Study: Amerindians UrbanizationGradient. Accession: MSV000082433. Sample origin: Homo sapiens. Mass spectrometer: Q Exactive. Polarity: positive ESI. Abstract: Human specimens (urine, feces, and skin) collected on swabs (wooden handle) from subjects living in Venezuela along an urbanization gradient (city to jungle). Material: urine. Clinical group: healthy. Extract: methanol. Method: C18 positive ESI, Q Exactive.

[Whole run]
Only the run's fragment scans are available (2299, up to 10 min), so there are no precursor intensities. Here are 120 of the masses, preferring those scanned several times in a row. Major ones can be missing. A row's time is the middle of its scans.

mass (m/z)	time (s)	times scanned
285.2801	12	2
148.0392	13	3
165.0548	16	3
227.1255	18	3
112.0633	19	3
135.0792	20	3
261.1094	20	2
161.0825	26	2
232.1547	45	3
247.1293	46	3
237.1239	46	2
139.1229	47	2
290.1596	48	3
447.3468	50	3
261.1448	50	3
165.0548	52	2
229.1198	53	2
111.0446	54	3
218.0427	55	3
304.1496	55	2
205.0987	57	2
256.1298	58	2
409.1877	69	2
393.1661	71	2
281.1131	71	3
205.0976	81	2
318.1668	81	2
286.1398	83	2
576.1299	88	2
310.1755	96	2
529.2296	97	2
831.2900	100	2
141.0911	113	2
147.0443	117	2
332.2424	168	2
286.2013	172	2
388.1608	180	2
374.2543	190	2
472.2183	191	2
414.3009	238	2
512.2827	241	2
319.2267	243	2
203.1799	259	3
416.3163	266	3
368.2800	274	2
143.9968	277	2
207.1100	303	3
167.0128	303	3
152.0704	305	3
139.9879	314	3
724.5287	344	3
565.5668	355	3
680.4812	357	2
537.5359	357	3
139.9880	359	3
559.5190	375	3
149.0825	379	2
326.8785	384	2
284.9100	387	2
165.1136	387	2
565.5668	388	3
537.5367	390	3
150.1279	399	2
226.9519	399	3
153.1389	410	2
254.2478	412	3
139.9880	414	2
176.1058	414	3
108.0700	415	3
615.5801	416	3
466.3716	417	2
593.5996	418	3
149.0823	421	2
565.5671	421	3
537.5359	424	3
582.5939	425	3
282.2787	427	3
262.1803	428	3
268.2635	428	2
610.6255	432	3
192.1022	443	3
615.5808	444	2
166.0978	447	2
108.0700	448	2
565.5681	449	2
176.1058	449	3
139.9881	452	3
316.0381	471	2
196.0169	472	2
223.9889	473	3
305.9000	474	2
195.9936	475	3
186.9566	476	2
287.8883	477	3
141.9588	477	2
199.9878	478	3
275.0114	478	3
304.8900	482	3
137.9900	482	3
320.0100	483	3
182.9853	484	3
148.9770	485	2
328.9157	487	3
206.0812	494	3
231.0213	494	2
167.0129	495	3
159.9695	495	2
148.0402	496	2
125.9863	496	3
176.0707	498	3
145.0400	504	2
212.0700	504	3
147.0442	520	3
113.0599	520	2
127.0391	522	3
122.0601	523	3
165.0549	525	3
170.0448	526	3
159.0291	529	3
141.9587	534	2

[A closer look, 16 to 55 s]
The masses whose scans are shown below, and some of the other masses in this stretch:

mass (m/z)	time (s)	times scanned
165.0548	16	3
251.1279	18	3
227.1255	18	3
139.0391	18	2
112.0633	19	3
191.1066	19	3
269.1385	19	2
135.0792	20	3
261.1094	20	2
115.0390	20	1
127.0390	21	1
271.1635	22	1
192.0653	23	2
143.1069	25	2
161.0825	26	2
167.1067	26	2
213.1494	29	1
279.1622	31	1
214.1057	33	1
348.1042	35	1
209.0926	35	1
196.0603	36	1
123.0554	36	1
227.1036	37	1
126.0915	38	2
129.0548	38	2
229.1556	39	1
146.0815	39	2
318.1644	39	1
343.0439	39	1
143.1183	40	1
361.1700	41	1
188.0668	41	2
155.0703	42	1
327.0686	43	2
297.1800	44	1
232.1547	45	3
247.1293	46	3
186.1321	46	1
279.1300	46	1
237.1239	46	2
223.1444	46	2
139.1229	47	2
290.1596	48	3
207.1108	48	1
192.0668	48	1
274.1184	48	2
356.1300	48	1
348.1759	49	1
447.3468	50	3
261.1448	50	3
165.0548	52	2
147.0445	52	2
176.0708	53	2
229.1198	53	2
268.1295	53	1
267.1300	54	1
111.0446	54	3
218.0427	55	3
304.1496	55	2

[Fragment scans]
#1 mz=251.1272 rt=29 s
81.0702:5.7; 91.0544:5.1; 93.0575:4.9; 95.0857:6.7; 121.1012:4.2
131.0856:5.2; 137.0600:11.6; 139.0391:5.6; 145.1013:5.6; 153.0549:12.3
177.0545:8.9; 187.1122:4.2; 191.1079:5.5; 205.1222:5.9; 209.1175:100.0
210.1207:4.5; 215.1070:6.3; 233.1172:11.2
Likely magnesium adduct ion: MgC14H17N3+.

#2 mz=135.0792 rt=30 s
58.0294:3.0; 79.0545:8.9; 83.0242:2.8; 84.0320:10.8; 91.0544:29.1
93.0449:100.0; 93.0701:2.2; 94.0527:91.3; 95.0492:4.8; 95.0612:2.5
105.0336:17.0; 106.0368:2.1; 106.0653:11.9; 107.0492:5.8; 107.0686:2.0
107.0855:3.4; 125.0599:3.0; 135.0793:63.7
Fragments with one fitting formula: 106.0653 C7H8N+, 93.0449 C5H5N2+, 91.0544 C7H7+, 79.0545 C6H7+. Often a marker: 91.0544 (benzyl or tropylium); isomers are possible. Formula: undetermined. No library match.

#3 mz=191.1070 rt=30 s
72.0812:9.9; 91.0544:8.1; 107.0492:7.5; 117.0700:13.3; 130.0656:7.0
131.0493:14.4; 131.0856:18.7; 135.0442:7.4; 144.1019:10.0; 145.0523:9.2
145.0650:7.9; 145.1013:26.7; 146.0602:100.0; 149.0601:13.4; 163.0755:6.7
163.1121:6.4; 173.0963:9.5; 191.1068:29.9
Ion formula C12H15O2+; adduct and structure open.

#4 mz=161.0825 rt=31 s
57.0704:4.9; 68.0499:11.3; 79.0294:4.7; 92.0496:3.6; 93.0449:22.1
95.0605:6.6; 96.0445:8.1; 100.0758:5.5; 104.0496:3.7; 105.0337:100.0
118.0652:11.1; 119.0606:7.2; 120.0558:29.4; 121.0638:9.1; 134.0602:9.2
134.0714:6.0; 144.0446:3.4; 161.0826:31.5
Ion C8H9N4+, likely [M+H]+ of C8H8N4; structure open.

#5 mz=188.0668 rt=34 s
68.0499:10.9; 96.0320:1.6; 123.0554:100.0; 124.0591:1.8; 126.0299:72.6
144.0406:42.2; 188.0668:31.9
Ion formula C6H10N3O4+; adduct and structure open.
Annotated peaks:
  m/z 188.0668 C6H10N3O4+ (precursor)
  m/z 144.0406 C4H6N3O3+ loss of C2H4O
  m/z 126.0299 C4H4N3O2+ loss of C2H6O2
  m/z 68.0499 C4H6N+ loss of C2H4N2O4

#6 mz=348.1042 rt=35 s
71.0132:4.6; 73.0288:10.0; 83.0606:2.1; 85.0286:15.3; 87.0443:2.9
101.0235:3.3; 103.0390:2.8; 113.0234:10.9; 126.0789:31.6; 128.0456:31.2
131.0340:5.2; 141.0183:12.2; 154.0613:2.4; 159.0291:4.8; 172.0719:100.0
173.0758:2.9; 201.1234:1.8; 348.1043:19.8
Likely Cc1ncc([N+](=O)[O-])n1CCOC1OC(C(=O)O)C(O)C(O)C1O or a close isomer (C12H17N3O9, [M+H]+).
Annotated peaks:
  m/z 348.1043 C12H18N3O9+ (precursor)
  m/z 172.0719 C6H10N3O3+ loss of C6H8O6
  m/z 159.0291 C6H7O5+ loss of C6H11N3O4
  m/z 141.0183 C6H5O4+
  m/z 131.0340 C5H7O4+
  m/z 128.0456 C4H6N3O2+
  m/z 113.0234 C5H5O3+
  m/z 85.0286 C4H5O2+
  m/z 73.0288 C3H5O2+
  m/z 71.0132 C3H3O2+

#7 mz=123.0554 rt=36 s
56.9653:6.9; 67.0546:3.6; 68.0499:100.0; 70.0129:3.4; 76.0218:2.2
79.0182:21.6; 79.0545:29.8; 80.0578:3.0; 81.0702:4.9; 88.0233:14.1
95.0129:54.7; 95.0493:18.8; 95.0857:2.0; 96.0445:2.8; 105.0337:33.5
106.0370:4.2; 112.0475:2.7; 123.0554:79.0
Ion formula C6H7N2O+; adduct and structure open. Possibly formed in the source.

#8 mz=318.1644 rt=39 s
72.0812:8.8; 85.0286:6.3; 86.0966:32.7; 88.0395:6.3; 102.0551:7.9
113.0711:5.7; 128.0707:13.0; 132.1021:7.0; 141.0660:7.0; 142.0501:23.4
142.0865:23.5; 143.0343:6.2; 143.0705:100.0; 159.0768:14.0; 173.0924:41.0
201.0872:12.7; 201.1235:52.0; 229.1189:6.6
Ion C13H24N3O6+, likely [M+H]+ of C13H23N3O6; structure open. A better scan would help confirm this.
Annotated peaks:
  m/z 229.1189 C10H17N2O4+ loss of C3H7NO2
  m/z 201.1235 C9H17N2O3+ loss of C4H7NO3
  m/z 201.0872 C8H13N2O4+ loss of C5H11NO2
  m/z 173.0924 C7H13N2O3+ loss of C6H11NO3
  m/z 159.0768 C6H11N2O3+ loss of C7H13NO3
  m/z 143.0705 C7H11O3+ loss of C6H13N3O3
  m/z 143.0343 C6H7O4+ loss of C7H17N3O2
  m/z 142.0865 C7H12NO2+ loss of C6H12N2O4
  m/z 142.0501 C6H8NO3+ loss of C7H16N2O3
  m/z 141.0660 C6H9N2O2+ loss of C7H15NO4
  m/z 132.1021 C6H14NO2+ loss of C7H10N2O4
  m/z 128.0707 C6H10NO2+ loss of C7H14N2O4
  m/z 113.0711 C5H9N2O+
  m/z 102.0551 C4H8NO2+
  m/z 88.0395 C3H6NO2+
  m/z 86.0966 C5H12N+
  m/z 85.0286 C4H5O2+
  m/z 72.0812 C4H10N+

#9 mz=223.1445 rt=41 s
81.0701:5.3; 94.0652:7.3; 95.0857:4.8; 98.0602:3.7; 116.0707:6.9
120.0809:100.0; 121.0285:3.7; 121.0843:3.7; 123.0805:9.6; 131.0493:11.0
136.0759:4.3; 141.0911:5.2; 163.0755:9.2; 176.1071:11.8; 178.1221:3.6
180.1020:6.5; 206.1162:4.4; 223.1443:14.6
Ion formula probably C12H19N2O2+. A better scan would help confirm this.
Annotated peaks:
  m/z 223.1443 C12H19N2O2+ (precursor)
  m/z 180.1020 C10H14NO2+ loss of C2H5N
  m/z 176.1071 C11H14NO+ loss of CH5NO
  m/z 163.0755 C10H11O2+ loss of C2H8N2
  m/z 141.0911 C8H13O2+ loss of C4H6N2
  m/z 136.0759 C8H10NO+ loss of C4H9NO
  m/z 131.0493 C9H7O+
  m/z 123.0805 C8H11O+ loss of C4H8N2O
  m/z 120.0809 C8H10N+ loss of C4H9NO2
  m/z 116.0707 C5H10NO2+ loss of C7H9N
  m/z 95.0857 C7H11+ loss of C5H8N2O2
  m/z 94.0652 C6H8N+ loss of C6H11NO2
  m/z 81.0701 C6H9+ loss of C6H10N2O2

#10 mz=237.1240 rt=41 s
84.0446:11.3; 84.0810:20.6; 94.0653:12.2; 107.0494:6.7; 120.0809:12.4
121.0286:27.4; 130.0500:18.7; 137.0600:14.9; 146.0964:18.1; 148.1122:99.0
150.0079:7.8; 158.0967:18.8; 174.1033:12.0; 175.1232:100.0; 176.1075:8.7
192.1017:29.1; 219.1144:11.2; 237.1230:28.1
Ion formula C12H17N2O3+; adduct and structure open.
Ranked candidates for C12H18N2O4 [M+H-H2O]+:
  pyrraline, NC(CCCCn1c(C=O)ccc1CO)C(=O)O: 25%
  none of these: 75%
Annotated peaks:
  m/z 237.1230 C12H17N2O3+ (precursor)
  m/z 219.1144 C12H15N2O2+ loss of H2O
  m/z 192.1017 C11H14NO2+ loss of CH3NO
  m/z 176.1075 C11H14NO+ loss of CH3NO2
  m/z 175.1232 C11H15N2+ loss of CH2O3
  m/z 158.0967 C11H12N+ loss of CH5NO3
  m/z 148.1122 C10H14N+ loss of C2H3NO3
  m/z 146.0964 C10H12N+ loss of C2H5NO3
  m/z 137.0600 C8H9O2+ loss of C4H8N2O
  m/z 130.0500 C5H8NO3+ loss of C7H9N
  m/z 121.0286 C7H5O2+ loss of C5H12N2O
  m/z 120.0809 C8H10N+ loss of C4H7NO3
  m/z 107.0494 C7H7O+ loss of C5H10N2O2
  m/z 94.0653 C6H8N+ loss of C6H9NO3
  m/z 84.0810 C5H10N+ loss of C7H7NO3
  m/z 84.0446 C4H6NO+ loss of C8H11NO2

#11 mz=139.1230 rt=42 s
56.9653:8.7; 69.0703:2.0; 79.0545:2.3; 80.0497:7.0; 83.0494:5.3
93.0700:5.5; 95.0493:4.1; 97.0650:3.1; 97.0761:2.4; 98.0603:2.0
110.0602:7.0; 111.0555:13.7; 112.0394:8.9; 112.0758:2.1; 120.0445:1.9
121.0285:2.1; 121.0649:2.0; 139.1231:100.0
Ion formula probably C8H15N2+. A better scan would help confirm this.

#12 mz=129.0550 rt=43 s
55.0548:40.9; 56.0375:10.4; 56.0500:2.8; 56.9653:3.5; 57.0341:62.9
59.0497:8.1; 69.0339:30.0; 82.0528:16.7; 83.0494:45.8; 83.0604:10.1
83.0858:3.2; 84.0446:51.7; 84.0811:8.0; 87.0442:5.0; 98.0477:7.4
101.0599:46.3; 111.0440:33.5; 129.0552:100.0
Losses from the precursor: H2O to 111.0440, CO to 101.0599, CH2O2 to 83.0494, C2H2O3 to 55.0548. Fragments with one fitting formula: 87.0442 C4H7O2+, 84.0446 C4H6NO+, 83.0604 C4H7N2+, 83.0494 C5H7O+, 69.0339 C4H5O+, 59.0497 C3H7O+, 57.0341 C3H5O+, 55.0548 C4H7+. Often a marker: 84.0446 (glutamate or glutamine fragment); isomers are possible. Formula: undetermined. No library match.

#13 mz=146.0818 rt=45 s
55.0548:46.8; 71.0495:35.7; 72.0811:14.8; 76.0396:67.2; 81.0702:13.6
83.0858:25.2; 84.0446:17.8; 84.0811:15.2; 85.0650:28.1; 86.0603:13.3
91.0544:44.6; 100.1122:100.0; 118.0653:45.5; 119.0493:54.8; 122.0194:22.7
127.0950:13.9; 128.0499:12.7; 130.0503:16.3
Ion C6H12NO3+, likely [M+H]+ of C6H11NO3; structure open.

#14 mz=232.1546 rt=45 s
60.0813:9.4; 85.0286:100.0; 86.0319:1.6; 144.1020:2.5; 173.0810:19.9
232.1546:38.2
acylcarnitine; CAR 4:0; C11H21NO4; [M+H]+.
Annotated peaks:
  m/z 232.1546 C11H22NO4+ (precursor)
  m/z 173.0810 C8H13O4+ loss of C3H9N
  m/z 85.0286 C4H5O2+ loss of C7H17NO2
  m/z 60.0813 C3H10N+ loss of C8H12O4

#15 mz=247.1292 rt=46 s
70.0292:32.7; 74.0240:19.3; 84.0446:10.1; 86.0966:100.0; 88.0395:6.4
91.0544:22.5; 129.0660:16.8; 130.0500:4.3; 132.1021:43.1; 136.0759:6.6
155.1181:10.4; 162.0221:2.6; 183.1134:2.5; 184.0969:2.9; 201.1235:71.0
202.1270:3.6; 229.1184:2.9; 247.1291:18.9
Ion formula C10H19N2O5+; adduct and structure open.
Annotated peaks:
  m/z 247.1291 C10H19N2O5+ (precursor)
  m/z 201.1235 C9H17N2O3+ loss of CH2O2
  m/z 155.1181 C8H15N2O+ loss of C2H4O4
  m/z 136.0759 C8H10NO+
  m/z 132.1021 C6H14NO2+ loss of C4H5NO3
  m/z 130.0500 C5H8NO3+ loss of C5H11NO2
  m/z 129.0660 C5H9N2O2+ loss of C5H10O3
  m/z 91.0544 C7H7+
  m/z 88.0395 C3H6NO2+ loss of C7H13NO3
  m/z 86.0966 C5H12N+ loss of C5H7NO5
  m/z 84.0446 C4H6NO+ loss of C6H13NO4
  m/z 74.0240 C2H4NO2+ loss of C8H15NO3
  m/z 70.0292 C3H4NO+ loss of C7H15NO4

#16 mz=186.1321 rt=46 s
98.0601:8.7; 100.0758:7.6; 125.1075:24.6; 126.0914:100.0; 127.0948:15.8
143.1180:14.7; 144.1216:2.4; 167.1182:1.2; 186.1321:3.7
Likely N-[3-(2-oxopyrrolidin-1-yl)propyl]acetamide, CC(=O)NCCCN1CCCC1=O (C9H16N2O2, [M+H]+). What was isolated is the M+1 isotope of that ion.

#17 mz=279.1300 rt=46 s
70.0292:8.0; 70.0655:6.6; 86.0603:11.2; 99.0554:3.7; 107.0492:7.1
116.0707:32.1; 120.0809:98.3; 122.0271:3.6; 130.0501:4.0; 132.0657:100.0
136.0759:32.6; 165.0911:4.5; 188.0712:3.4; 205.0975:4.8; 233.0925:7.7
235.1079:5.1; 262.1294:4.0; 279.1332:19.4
Candidate ion formulas, none certain: C9H19N4O6+, score 0.52. The first would be C9H18N4O6 as [M+H]+. If C9H19N4O6+: fragment formulas: 136.0759 C8H10NO+, 132.0657 C5H10NO3+, 130.0501 C5H8NO3+, 120.0809 C8H10N+, 116.0707 C5H10NO2+, 107.0492 C7H7O+, 86.0603 C4H8NO+, 70.0655 C4H8N+, 70.0292 C3H4NO+. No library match.

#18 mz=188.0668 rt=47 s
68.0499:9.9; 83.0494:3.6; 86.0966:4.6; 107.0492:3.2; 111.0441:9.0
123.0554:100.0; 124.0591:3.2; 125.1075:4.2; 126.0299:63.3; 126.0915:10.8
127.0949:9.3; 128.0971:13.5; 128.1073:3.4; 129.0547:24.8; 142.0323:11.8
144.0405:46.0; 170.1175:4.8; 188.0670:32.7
Ion formula C6H10N3O4+; adduct and structure open.

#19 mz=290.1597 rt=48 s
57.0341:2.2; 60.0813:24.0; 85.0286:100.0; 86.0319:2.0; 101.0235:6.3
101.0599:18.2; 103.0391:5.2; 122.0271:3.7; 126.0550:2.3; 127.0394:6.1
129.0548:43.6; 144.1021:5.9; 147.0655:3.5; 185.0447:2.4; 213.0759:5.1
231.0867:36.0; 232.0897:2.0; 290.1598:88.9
Tentatively the lipid CAR 6:1;O2 (C13H23NO6, [M+H]+).
Annotated peaks:
  m/z 290.1598 C13H24NO6+ (precursor)
  m/z 231.0867 C10H15O6+ loss of C3H9N
  m/z 213.0759 C10H13O5+
  m/z 144.1021 C7H14NO2+ loss of C6H10O4
  m/z 129.0548 C6H9O3+ loss of C7H15NO3
  m/z 127.0394 C6H7O3+ loss of C7H17NO3
  m/z 103.0391 C4H7O3+ loss of C9H17NO3
  m/z 101.0599 C5H9O2+ loss of C8H15NO4
  m/z 101.0235 C4H5O3+ loss of C9H19NO3
  m/z 85.0286 C4H5O2+
  m/z 60.0813 C3H10N+

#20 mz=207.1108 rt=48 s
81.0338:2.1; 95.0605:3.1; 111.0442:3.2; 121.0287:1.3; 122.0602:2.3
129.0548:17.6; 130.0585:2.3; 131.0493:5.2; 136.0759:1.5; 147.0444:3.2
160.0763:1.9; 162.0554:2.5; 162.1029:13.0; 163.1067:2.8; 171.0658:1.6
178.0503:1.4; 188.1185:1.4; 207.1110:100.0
Ion formula probably C9H16N2NaO2+. Another ion of the same compound would help confirm this.

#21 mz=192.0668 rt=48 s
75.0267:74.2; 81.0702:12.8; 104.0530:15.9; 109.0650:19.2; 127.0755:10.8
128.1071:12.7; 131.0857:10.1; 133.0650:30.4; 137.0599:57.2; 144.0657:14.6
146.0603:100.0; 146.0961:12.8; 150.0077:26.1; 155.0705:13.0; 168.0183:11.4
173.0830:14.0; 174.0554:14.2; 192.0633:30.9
Ion formula probably C10H10NO3+.

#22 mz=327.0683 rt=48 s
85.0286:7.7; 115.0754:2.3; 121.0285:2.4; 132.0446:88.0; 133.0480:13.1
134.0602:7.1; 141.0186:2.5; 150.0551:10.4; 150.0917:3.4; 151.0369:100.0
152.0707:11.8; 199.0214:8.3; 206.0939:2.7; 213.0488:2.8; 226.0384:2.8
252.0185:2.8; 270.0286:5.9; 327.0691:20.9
Ion formula probably C12H16NaO9+. A better scan would help confirm this.

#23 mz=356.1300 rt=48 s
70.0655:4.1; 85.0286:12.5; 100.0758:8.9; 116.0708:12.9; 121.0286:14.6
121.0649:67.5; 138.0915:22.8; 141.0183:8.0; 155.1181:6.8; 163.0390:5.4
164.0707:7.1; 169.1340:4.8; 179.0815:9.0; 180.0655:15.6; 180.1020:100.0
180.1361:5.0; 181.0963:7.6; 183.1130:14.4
Fragments with one fitting formula: 116.0708 C5H10NO2+, 85.0286 C4H5O2+. Candidate ion formulas, none certain: C11H22N3O10+, score 0.16. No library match.

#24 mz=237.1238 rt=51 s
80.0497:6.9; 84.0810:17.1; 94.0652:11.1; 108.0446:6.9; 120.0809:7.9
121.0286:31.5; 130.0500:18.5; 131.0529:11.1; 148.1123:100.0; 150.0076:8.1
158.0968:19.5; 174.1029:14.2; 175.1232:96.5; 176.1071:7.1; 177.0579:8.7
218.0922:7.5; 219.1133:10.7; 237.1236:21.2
Ion formula C12H17N2O3+; adduct and structure open.
Ranked candidates for C12H18N2O4 [M+H-H2O]+:
  pyrraline, NC(CCCCn1c(C=O)ccc1CO)C(=O)O: 25%
  none of these: 75%
Annotated peaks:
  m/z 237.1236 C12H17N2O3+ (precursor)
  m/z 219.1133 C12H15N2O2+ loss of H2O
  m/z 176.1071 C11H14NO+ loss of CH3NO2
  m/z 175.1232 C11H15N2+ loss of CH2O3
  m/z 158.0968 C11H12N+ loss of CH5NO3
  m/z 148.1123 C10H14N+ loss of C2H3NO3
  m/z 130.0500 C5H8NO3+ loss of C7H9N
  m/z 121.0286 C7H5O2+ loss of C5H12N2O
  m/z 120.0809 C8H10N+ loss of C4H7NO3
  m/z 108.0446 C6H6NO+ loss of C6H11NO2
  m/z 94.0652 C6H8N+ loss of C6H9NO3
  m/z 84.0810 C5H10N+ loss of C7H7NO3
  m/z 80.0497 C5H6N+ loss of C7H11NO3

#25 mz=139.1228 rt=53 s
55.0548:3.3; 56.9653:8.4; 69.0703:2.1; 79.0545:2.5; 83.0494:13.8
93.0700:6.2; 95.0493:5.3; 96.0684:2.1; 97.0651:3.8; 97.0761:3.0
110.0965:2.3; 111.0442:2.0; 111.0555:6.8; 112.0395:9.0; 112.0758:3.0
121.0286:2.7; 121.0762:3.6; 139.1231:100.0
Ion formula probably C8H15N2+. A better scan would help confirm this.

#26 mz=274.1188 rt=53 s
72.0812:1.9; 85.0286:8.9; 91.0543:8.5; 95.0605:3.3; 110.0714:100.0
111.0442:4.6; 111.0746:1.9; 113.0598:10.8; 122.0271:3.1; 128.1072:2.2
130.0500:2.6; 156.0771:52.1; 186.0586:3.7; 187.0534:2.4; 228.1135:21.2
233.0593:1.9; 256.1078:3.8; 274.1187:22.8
[M+H]+ of C14H15N3O3; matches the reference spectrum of O=C(Cc1ccccc1)NC(Cc1cnc[nH]1)C(=O)O. No standard was run, so an isomer is possible.
Annotated peaks:
  m/z 274.1187 C14H16N3O3+ (precursor)
  m/z 256.1078 C14H14N3O2+ loss of H2O
  m/z 228.1135 C13H14N3O+ loss of CH2O2
  m/z 156.0771 C6H10N3O2+ from *NC(Cc1cnc[nH]1)C(=O)O
  m/z 110.0714 C5H8N3+ histidine immonium
  m/z 95.0605 C5H7N2+ loss of C9H9NO3
  m/z 91.0543 C7H7+ benzyl/tropylium

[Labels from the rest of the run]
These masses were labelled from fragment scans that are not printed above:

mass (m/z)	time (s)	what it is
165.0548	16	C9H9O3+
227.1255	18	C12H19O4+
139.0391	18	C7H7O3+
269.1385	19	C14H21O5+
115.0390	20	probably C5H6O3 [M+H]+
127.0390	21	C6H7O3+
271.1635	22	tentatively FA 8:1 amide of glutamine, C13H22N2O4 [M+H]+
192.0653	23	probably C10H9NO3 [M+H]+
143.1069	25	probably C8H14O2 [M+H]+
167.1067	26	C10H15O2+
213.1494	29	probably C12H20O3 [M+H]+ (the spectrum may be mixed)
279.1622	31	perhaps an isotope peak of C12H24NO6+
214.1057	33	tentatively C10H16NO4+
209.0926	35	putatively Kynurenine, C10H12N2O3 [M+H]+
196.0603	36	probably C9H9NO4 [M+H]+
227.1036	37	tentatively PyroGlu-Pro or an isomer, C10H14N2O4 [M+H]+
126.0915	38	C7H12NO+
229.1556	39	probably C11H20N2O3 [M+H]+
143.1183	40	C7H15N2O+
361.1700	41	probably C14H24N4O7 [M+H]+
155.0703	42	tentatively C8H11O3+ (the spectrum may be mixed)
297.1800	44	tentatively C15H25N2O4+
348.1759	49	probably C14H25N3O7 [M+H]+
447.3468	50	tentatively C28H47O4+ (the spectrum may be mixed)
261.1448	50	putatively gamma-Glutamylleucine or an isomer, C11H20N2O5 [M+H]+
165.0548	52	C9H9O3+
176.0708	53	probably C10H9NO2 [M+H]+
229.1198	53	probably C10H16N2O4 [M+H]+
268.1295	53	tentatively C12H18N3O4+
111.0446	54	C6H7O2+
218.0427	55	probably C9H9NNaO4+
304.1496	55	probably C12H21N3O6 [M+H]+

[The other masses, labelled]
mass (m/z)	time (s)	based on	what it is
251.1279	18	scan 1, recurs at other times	probably a magnesium adduct ion (perhaps background, or a peak's tail)
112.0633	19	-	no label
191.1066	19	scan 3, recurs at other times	probably C12H15O2+ (perhaps background, or a peak's tail)
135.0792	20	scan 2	no label
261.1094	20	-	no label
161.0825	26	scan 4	probably C8H8N4 [M+H]+
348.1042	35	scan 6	likely Cc1ncc([N+](=O)[O-])n1CCOC1OC(C(=O)O)C(O)C(O)C1O or an isomer, C12H17N3O9 [M+H]+
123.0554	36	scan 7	probably C6H7N2O+
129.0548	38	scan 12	no label
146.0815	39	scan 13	probably C6H11NO3 [M+H]+
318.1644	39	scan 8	probably C13H23N3O6 [M+H]+
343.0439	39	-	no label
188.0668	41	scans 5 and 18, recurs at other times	C6H10N3O4+ (perhaps background, or a peak's tail)
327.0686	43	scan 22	tentatively C12H16NaO9+
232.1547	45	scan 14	CAR 4:0, C11H21NO4 [M+H]+
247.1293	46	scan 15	C10H19N2O5+
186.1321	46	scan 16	perhaps an isotope peak of C9H17N2O2+
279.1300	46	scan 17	no label
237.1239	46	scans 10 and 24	C12H17N2O3+
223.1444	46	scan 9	tentatively C12H19N2O2+
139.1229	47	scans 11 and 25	tentatively C8H15N2+
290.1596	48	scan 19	tentatively CAR 6:1;O2, C13H23NO6 [M+H]+
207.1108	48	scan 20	tentatively C9H16N2NaO2+
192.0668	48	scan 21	tentatively C10H10NO3+
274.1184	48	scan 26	putatively O=C(Cc1ccccc1)NC(Cc1cnc[nH]1)C(=O)O, C14H15N3O3 [M+H]+
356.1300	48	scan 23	no label
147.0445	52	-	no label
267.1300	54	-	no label